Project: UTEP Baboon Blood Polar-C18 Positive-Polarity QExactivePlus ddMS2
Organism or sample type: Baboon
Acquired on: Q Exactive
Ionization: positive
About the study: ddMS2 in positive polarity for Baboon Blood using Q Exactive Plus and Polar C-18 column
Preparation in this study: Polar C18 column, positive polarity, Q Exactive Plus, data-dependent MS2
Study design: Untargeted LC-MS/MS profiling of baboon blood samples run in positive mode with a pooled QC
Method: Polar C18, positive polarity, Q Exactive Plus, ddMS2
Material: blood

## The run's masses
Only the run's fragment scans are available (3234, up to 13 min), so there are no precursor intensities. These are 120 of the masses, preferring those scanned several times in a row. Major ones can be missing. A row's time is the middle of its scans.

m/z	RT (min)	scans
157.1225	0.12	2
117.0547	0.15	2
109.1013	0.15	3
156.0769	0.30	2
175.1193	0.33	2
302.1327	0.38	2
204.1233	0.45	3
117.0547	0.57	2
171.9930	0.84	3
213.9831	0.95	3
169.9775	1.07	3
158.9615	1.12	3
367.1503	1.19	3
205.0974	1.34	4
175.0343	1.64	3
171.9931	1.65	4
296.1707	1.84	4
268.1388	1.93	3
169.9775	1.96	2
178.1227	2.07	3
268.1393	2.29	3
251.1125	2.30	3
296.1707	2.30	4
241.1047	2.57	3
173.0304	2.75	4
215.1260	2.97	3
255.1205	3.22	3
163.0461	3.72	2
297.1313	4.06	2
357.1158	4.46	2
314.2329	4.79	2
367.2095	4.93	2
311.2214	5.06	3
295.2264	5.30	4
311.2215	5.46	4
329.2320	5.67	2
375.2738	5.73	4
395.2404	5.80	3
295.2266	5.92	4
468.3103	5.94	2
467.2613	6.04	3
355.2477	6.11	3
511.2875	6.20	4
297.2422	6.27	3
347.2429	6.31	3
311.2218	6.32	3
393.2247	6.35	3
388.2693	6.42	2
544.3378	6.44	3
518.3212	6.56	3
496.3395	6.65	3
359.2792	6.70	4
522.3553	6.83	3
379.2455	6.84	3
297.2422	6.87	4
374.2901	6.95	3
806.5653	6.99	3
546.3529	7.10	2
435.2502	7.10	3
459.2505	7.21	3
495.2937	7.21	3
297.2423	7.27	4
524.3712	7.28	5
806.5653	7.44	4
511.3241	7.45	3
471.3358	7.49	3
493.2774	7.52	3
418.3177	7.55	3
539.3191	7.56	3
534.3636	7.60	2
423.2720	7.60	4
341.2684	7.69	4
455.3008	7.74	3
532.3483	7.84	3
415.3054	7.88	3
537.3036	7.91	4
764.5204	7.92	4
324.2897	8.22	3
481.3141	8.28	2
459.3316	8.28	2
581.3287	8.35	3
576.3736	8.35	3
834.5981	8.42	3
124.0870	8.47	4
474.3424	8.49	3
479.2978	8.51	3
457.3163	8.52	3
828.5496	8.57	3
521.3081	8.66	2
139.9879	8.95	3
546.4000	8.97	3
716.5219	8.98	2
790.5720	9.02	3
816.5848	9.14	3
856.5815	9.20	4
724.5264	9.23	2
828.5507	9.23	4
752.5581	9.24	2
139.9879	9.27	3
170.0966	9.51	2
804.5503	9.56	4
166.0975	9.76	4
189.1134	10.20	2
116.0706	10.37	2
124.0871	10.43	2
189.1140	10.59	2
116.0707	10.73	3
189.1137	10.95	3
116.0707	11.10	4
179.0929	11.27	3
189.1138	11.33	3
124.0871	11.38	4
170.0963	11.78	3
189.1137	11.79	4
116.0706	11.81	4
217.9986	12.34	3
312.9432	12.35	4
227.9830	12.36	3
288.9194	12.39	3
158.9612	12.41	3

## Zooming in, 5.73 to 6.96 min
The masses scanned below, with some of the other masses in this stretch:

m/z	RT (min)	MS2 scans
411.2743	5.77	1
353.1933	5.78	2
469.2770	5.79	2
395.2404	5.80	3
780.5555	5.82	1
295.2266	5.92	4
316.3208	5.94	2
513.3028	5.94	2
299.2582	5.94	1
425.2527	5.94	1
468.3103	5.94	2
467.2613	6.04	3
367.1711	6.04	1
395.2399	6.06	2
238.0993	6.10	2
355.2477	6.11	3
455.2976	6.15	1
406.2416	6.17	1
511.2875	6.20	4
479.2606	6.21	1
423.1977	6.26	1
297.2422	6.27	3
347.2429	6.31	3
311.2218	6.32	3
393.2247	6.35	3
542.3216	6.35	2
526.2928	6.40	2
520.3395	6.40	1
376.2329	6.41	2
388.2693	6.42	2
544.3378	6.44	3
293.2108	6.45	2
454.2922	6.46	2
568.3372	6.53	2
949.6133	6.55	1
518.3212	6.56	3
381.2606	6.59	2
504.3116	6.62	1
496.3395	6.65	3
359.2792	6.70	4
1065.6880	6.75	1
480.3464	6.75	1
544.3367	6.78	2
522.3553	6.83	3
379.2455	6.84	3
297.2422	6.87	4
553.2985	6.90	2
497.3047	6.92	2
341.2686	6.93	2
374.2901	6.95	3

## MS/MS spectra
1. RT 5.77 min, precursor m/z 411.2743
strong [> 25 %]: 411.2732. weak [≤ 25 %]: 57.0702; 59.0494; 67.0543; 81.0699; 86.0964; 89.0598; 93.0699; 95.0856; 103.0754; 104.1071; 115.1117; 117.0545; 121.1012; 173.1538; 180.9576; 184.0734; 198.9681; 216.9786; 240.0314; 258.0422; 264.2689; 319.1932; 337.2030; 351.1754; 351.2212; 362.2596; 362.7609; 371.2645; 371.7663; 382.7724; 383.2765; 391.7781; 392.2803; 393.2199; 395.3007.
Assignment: By mass alone: 173.1538 C10H21O2+, 121.1012 C9H13+, 117.0545 C5H9O3+, 115.1117 C7H15O+, 104.1071 C5H14NO+, 103.0754 C5H11O2+, 95.0856 C7H11+, 93.0699 C7H9+, 89.0598 C4H9O2+, 86.0964 C5H12N+, 81.0699 C6H9+, 67.0543 C5H7+, 59.0494 C3H7O+, 57.0702 C4H9+. Formula: undetermined. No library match.

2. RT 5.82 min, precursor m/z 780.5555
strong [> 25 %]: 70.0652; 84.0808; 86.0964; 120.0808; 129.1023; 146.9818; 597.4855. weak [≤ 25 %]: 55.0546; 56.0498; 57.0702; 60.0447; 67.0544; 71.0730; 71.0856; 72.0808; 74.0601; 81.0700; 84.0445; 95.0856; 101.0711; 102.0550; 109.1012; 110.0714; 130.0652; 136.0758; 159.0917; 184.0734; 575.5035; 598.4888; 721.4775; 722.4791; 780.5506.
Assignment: Probably PC 34:2, C42H80NO8P, as [M+Na]+. Estimated probability 0.83.
Fragment ions: 55.0546 C4H7+; 56.0498 C3H6N+; 57.0702 C4H9+; 60.0447 C2H6NO+; 67.0544 C5H7+; 70.0652 C4H8N+; 71.0856 C5H11+; 72.0808 C4H10N+; 74.0601 C3H8NO+; 81.0700 C6H9+; 84.0445 C4H6NO+; 84.0808 C5H10N+; 86.0964 C5H12N+; 95.0856 C7H11+; 102.0550 C4H8NO2+; 109.1012 C8H13+; 120.0808 C8H10N+; 130.0652 C9H8N+; 136.0758 C8H10NO+; 146.9818 C2H5NaO4P+; 721.4775 C39H71NaO8P+ loss of C3H9N; 780.5506 C42H80NNaO8P+ (precursor)

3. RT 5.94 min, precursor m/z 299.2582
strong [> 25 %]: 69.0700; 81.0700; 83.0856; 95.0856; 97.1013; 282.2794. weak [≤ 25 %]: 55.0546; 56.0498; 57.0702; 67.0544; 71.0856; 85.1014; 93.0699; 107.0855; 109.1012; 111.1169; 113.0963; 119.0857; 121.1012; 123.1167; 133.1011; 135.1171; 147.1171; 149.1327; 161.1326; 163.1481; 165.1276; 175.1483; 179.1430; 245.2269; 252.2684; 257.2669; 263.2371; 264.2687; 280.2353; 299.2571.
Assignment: C18H35O3+; most likely C18H34O3 as [M+H]+. No structure assigned. Estimated probability 0.80. Likely class: Fatty Acyls.
Fragment ions: 55.0546 C4H7+; 57.0702 C4H9+; 67.0544 C5H7+; 69.0700 C5H9+; 71.0856 C5H11+; 81.0700 C6H9+; 83.0856 C6H11+; 85.1014 C6H13+; 93.0699 C7H9+; 95.0856 C7H11+; 97.1013 C7H13+; 107.0855 C8H11+; 109.1012 C8H13+; 111.1169 C8H15+; 113.0963 C7H13O+; 119.0857 C9H11+; 121.1012 C9H13+; 123.1167 C9H15+; 133.1011 C10H13+; 135.1171 C10H15+; 147.1171 C11H15+; 149.1327 C11H17+; 161.1326 C12H17+; 163.1481 C12H19+; 245.2269 C18H29+ loss of 3 H2O; 263.2371 C18H31O+ loss of 2 H2O; 299.2571 C18H35O3+ (precursor)
Possible structures for C18H34O3 [M+H]+ (probability): 9-Oxooctadecanoic acid, CCCCCCCCCC(=O)CCCCCCCC(=O)O, p=0.46; 10-Oxooctadecanoic acid, CCCCCCCCC(=O)CCCCCCCCC(=O)O, p=0.05; FA 18:1+1O, CCCCCCCCC1OC1CCCCCCCC(=O)O, p=0.04; none of these, p=0.45

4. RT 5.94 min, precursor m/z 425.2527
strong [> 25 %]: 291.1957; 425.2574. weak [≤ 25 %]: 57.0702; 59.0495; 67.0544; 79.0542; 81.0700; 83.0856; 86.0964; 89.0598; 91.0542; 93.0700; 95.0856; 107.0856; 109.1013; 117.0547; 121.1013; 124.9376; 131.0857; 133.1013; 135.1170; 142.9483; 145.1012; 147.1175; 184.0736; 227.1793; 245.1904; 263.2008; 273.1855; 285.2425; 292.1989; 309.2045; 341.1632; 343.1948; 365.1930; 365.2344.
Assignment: Neutral losses: C6H10O5 to 263.2008, C6H12O6 to 245.1904. By mass alone: 147.1175 C11H15+, 145.1012 C11H13+, 135.1170 C10H15+, 133.1013 C10H13+, 131.0857 C10H11+, 121.1013 C9H13+, 117.0547 C5H9O3+, 109.1013 C8H13+, 107.0856 C8H11+, 95.0856 C7H11+, 93.0700 C7H9+, 91.0542 C7H7+, 89.0598 C4H9O2+, 86.0964 C5H12N+, 83.0856 C6H11+, 81.0700 C6H9+, 79.0542 C6H7+, 67.0544 C5H7+, 59.0495 C3H7O+, 57.0702 C4H9+. Formula: undetermined. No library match.

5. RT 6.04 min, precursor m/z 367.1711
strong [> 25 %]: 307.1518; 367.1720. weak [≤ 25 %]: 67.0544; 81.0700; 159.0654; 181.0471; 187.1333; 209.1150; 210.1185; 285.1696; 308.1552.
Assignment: Best ion formula, uncertain: C17H28NaO7+.
Fragment ions: 67.0544 C5H7+; 81.0700 C6H9+; 159.0654 C7H11O4+; 181.0471 C7H10NaO4+; 187.1333 C10H19O3+; 209.1150 C10H18NaO3+; 285.1696 C15H25O5+ loss of C2H3NaO2; 307.1518 C15H24NaO5+ loss of C2H4O2; 367.1720 C17H28NaO7+ (precursor)

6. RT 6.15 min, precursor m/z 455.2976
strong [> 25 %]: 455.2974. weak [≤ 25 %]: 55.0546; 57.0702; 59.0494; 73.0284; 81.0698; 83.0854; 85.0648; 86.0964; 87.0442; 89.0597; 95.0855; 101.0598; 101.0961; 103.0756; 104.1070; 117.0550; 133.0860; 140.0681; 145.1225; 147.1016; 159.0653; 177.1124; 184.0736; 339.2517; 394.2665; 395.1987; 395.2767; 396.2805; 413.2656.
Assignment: Neutral losses: C2H4O2 to 395.2767. By mass alone: 159.0653 C7H11O4+, 147.1016 C7H15O3+, 145.1225 C8H17O2+, 133.0860 C6H13O3+, 117.0550 C5H9O3+, 104.1070 C5H14NO+, 103.0756 C5H11O2+, 101.0961 C6H13O+, 101.0598 C5H9O2+, 89.0597 C4H9O2+, 87.0442 C4H7O2+, 86.0964 C5H12N+, 81.0698 C6H9+, 73.0284 C3H5O2+, 59.0494 C3H7O+, 57.0702 C4H9+, 55.0546 C4H7+. Formula: undetermined. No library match.

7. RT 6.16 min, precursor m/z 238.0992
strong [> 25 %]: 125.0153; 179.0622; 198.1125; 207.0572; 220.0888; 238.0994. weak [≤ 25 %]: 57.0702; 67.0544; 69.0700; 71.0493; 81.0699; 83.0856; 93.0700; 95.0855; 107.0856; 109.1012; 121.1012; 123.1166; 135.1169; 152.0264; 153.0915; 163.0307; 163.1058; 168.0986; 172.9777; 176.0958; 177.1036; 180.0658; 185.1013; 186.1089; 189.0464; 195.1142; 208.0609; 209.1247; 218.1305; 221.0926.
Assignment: Likely Ketamine, CNC1(c2ccccc2Cl)CCCCC1=O (C13H16ClNO, [M+H]+). Estimated probability 0.80. Likely class: Benzene and substituted derivatives.
Fragment ions: 57.0702 C4H9+; 67.0544 C5H7+; 69.0700 C5H9+; 71.0493 C4H7O+; 81.0699 C6H9+; 83.0856 C6H11+; 93.0700 C7H9+; 95.0855 C7H11+; 107.0856 C8H11+; 109.1012 C8H13+; 121.1012 C9H13+; 123.1166 C9H15+; 125.0153 C7H6Cl+ chlorobenzyl; 135.1169 C10H15+; 152.0264 C8H7ClN+ loss of C5H10O; 163.0307 C10H8Cl+ loss of C3H9NO; 179.0622 C11H12Cl+ loss of C2H5NO; 189.0464 C12H10Cl+; 207.0572 C12H12ClO+ loss of CH5N; 220.0888 C13H15ClN+ loss of H2O; 238.0994 C13H17ClNO+ (precursor)
Possible structures for C13H16ClNO [M+H]+ (probability): Ketamine, CNC1(c2ccccc2Cl)CCCCC1=O, p=0.80; 1-(2-Chloro-N-methylbenzimidoyl)cyclopentanol, CN=C(c1ccccc1Cl)C1(O)CCCC1, p=0.05; 1-(2-chlorophenyl)-2-methyliminocyclohexan-1-ol, CN=C1CCCCC1(O)c1ccccc1Cl, p=0.04; none of these, p=0.11

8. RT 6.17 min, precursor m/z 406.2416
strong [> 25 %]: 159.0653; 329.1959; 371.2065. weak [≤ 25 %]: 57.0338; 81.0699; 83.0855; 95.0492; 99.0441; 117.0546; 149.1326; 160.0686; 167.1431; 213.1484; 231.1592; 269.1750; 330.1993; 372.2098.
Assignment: Best ion formula, uncertain: C19H36NO8+.
Fragment ions: 57.0338 C3H5O+; 81.0699 C6H9+; 83.0855 C6H11+; 95.0492 C6H7O+; 99.0441 C5H7O2+; 117.0546 C5H9O3+; 149.1326 C11H17+; 159.0653 C7H11O4+; 167.1431 C11H19O+; 213.1484 C12H21O3+; 231.1592 C12H23O4+; 269.1750 C15H25O4+; 329.1959 C17H29O6+ loss of C2H7NO2; 371.2065 C19H31O7+ loss of H2O + NH3

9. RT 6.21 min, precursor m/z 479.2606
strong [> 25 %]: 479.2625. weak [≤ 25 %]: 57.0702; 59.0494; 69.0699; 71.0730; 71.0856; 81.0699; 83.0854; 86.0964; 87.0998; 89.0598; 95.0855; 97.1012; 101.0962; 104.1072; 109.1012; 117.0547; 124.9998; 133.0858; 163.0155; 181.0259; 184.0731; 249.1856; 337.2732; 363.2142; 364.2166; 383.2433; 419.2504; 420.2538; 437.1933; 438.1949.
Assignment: By mass alone: 117.0547 C5H9O3+, 109.1012 C8H13+, 104.1072 C5H14NO+, 95.0855 C7H11+, 89.0598 C4H9O2+, 86.0964 C5H12N+, 83.0854 C6H11+, 81.0699 C6H9+, 71.0856 C5H11+, 69.0699 C5H9+, 59.0494 C3H7O+, 57.0702 C4H9+. Formula: undetermined. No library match.

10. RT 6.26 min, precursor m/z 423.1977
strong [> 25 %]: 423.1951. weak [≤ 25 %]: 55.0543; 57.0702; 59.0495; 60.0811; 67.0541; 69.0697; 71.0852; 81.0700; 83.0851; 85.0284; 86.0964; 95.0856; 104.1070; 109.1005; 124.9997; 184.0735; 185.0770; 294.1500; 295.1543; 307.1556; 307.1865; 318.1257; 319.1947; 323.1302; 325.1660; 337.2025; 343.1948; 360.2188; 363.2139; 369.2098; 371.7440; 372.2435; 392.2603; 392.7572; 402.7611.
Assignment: By mass alone: 109.1005 C8H13+, 104.1070 C5H14NO+, 95.0856 C7H11+, 86.0964 C5H12N+, 85.0284 C4H5O2+, 81.0700 C6H9+, 67.0541 C5H7+, 60.0811 C3H10N+, 59.0495 C3H7O+, 57.0702 C4H9+. Formula: undetermined. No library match.

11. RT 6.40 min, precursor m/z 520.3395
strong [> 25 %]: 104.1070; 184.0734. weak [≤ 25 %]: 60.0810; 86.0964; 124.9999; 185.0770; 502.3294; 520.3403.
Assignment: Lipid: LPC 18:2 (C26H50NO7P, [M+H]+).
Fragment ions: 60.0810 C3H10N+; 86.0964 C5H12N+; 104.1070 C5H14NO+; 124.9999 C2H6O4P+; 184.0734 C5H15NO4P+; 502.3294 C26H49NO6P+ loss of H2O; 520.3403 C26H51NO7P+ (precursor)

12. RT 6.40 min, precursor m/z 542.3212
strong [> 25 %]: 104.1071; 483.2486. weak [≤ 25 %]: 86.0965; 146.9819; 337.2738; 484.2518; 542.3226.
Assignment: Comes out with scan 11, and together they fit one molecule, C26H50NO7P, as [M+H]+ there and [M+Na]+ here. So this ion is probably C26H50NNaO7P+.
Fragment ions: 86.0965 C5H12N+; 104.1071 C5H14NO+; 146.9819 C2H5NaO4P+; 337.2738 C21H37O3+; 483.2486 C23H41NaO7P+ loss of C3H9N; 542.3226 C26H50NNaO7P+ (precursor)

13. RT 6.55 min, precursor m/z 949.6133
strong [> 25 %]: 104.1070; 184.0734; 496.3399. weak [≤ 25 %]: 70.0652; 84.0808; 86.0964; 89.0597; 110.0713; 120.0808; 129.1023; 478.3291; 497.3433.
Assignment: By mass alone: 129.1023 C6H13N2O+, 104.1070 C5H14NO+, 86.0964 C5H12N+, 84.0808 C5H10N+, 70.0652 C4H8N+. Formula: undetermined. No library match.

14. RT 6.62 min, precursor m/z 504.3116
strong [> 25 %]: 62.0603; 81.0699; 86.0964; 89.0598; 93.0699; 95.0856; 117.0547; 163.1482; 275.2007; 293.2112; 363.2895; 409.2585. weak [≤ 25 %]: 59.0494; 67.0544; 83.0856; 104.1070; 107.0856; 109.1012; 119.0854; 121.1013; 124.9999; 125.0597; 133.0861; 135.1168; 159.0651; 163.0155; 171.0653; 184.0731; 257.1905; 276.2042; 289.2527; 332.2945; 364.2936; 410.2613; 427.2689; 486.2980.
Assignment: By mass alone: 163.1482 C12H19+, 135.1168 C10H15+, 133.0861 C6H13O3+, 125.0597 C7H9O2+, 121.1013 C9H13+, 119.0854 C9H11+, 117.0547 C5H9O3+, 109.1012 C8H13+, 107.0856 C8H11+, 104.1070 C5H14NO+, 95.0856 C7H11+, 93.0699 C7H9+, 89.0598 C4H9O2+, 86.0964 C5H12N+, 83.0856 C6H11+, 81.0699 C6H9+, 67.0544 C5H7+, 62.0603 C2H8NO+, 59.0494 C3H7O+. Formula: undetermined. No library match.

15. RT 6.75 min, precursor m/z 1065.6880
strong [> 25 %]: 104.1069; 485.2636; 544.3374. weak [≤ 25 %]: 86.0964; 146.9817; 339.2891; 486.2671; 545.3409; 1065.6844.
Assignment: Composition C52H104N2NaO14P2+; not identified further. Estimated probability 0.99. Likely class: Glycerophospholipids.
Fragment ions: 86.0964 C5H12N+; 104.1069 C5H14NO+; 146.9817 C2H5NaO4P+; 1065.6844 C52H104N2NaO14P2+ (precursor)

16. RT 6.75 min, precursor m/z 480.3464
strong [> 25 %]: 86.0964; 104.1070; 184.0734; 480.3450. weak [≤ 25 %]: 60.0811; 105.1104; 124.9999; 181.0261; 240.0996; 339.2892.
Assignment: C24H51NO6P+; most likely C24H50NO6P as [M+H]+. No structure assigned. Estimated probability 0.97. Likely class: Glycerophospholipids.
Fragment ions: 60.0811 C3H10N+; 86.0964 C5H12N+; 104.1070 C5H14NO+; 124.9999 C2H6O4P+; 181.0261 C5H10O5P+; 184.0734 C5H15NO4P+; 240.0996 C8H19NO5P+; 339.2892 C21H39O3+; 480.3450 C24H51NO6P+ (precursor)

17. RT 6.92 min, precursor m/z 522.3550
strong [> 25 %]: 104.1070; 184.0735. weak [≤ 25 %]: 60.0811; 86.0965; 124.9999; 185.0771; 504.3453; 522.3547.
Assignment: Level 3: LPC 18:1 | C26H52NO7P | [M+H]+.
Fragment ions: 60.0811 C3H10N+; 86.0965 C5H12N+; 104.1070 C5H14NO+; 124.9999 C2H6O4P+; 184.0735 C5H15NO4P+; 504.3453 C26H51NO6P+ loss of H2O; 522.3547 C26H53NO7P+ (precursor)

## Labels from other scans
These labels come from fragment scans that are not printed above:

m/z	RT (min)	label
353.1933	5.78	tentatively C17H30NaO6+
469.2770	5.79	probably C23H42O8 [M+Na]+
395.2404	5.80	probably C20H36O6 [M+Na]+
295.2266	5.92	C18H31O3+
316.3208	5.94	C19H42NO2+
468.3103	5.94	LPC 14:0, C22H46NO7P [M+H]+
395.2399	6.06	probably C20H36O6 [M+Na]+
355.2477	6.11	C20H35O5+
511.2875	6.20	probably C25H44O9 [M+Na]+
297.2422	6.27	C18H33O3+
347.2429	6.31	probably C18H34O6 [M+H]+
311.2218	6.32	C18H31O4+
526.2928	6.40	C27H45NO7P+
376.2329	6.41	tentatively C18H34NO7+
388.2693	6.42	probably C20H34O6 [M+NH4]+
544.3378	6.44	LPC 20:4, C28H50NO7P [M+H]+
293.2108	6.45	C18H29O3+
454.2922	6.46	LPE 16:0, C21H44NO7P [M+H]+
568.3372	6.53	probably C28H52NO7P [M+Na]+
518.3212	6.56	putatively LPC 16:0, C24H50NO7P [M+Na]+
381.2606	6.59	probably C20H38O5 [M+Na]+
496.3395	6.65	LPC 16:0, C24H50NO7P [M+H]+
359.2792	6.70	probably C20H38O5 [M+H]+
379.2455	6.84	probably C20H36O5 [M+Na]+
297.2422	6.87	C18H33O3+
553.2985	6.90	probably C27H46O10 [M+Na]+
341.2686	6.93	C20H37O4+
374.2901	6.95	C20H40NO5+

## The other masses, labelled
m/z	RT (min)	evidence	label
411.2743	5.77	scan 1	unknown
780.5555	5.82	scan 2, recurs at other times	likely PC 34:2, C42H80NO8P [M+Na]+ (perhaps background, or a peak's tail)
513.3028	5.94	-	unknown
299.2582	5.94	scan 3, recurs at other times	probably C18H34O3 [M+H]+ (perhaps background, or a peak's tail)
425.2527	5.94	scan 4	unknown
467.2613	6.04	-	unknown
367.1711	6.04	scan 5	tentatively C17H28NaO7+
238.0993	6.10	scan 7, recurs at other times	likely Ketamine, C13H16ClNO [M+H]+ (perhaps background, or a peak's tail)
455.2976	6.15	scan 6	unknown
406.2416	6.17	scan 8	tentatively C19H36NO8+
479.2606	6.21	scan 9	unknown
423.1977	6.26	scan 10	unknown
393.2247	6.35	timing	probably [M+Na]+ of the molecule that gives 388.2693 (C20H34O6)
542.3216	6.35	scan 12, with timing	probably [M+Na]+ of the molecule that gives 520.3395 (LPC 18:2)
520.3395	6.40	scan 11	LPC 18:2, C26H50NO7P [M+H]+
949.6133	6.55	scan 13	unknown
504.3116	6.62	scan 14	unknown
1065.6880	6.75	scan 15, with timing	probably [2M+Na]+ of the molecule that gives 522.3553 (LPC 18:1)
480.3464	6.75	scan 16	probably C24H50NO6P [M+H]+
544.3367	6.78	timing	probably [M+Na]+ of the molecule that gives 522.3553 (LPC 18:1)
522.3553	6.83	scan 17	LPC 18:1, C26H52NO7P [M+H]+
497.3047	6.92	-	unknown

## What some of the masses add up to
- At 6.40 min, 2 masses probably come from one molecule, LPC 18:2 (C26H50NO7P): 520.3395 [M+H]+ and 542.3216 [M+Na]+.
- At 6.42 min, 2 masses probably come from one molecule, C20H34O6: 388.2693 [M+NH4]+ and 393.2247 [M+Na]+.
- At 6.83 min, 3 masses probably come from one molecule, LPC 18:1 (C26H52NO7P): 522.3553 [M+H]+, 544.3367 [M+Na]+ and 1065.6880 [2M+Na]+.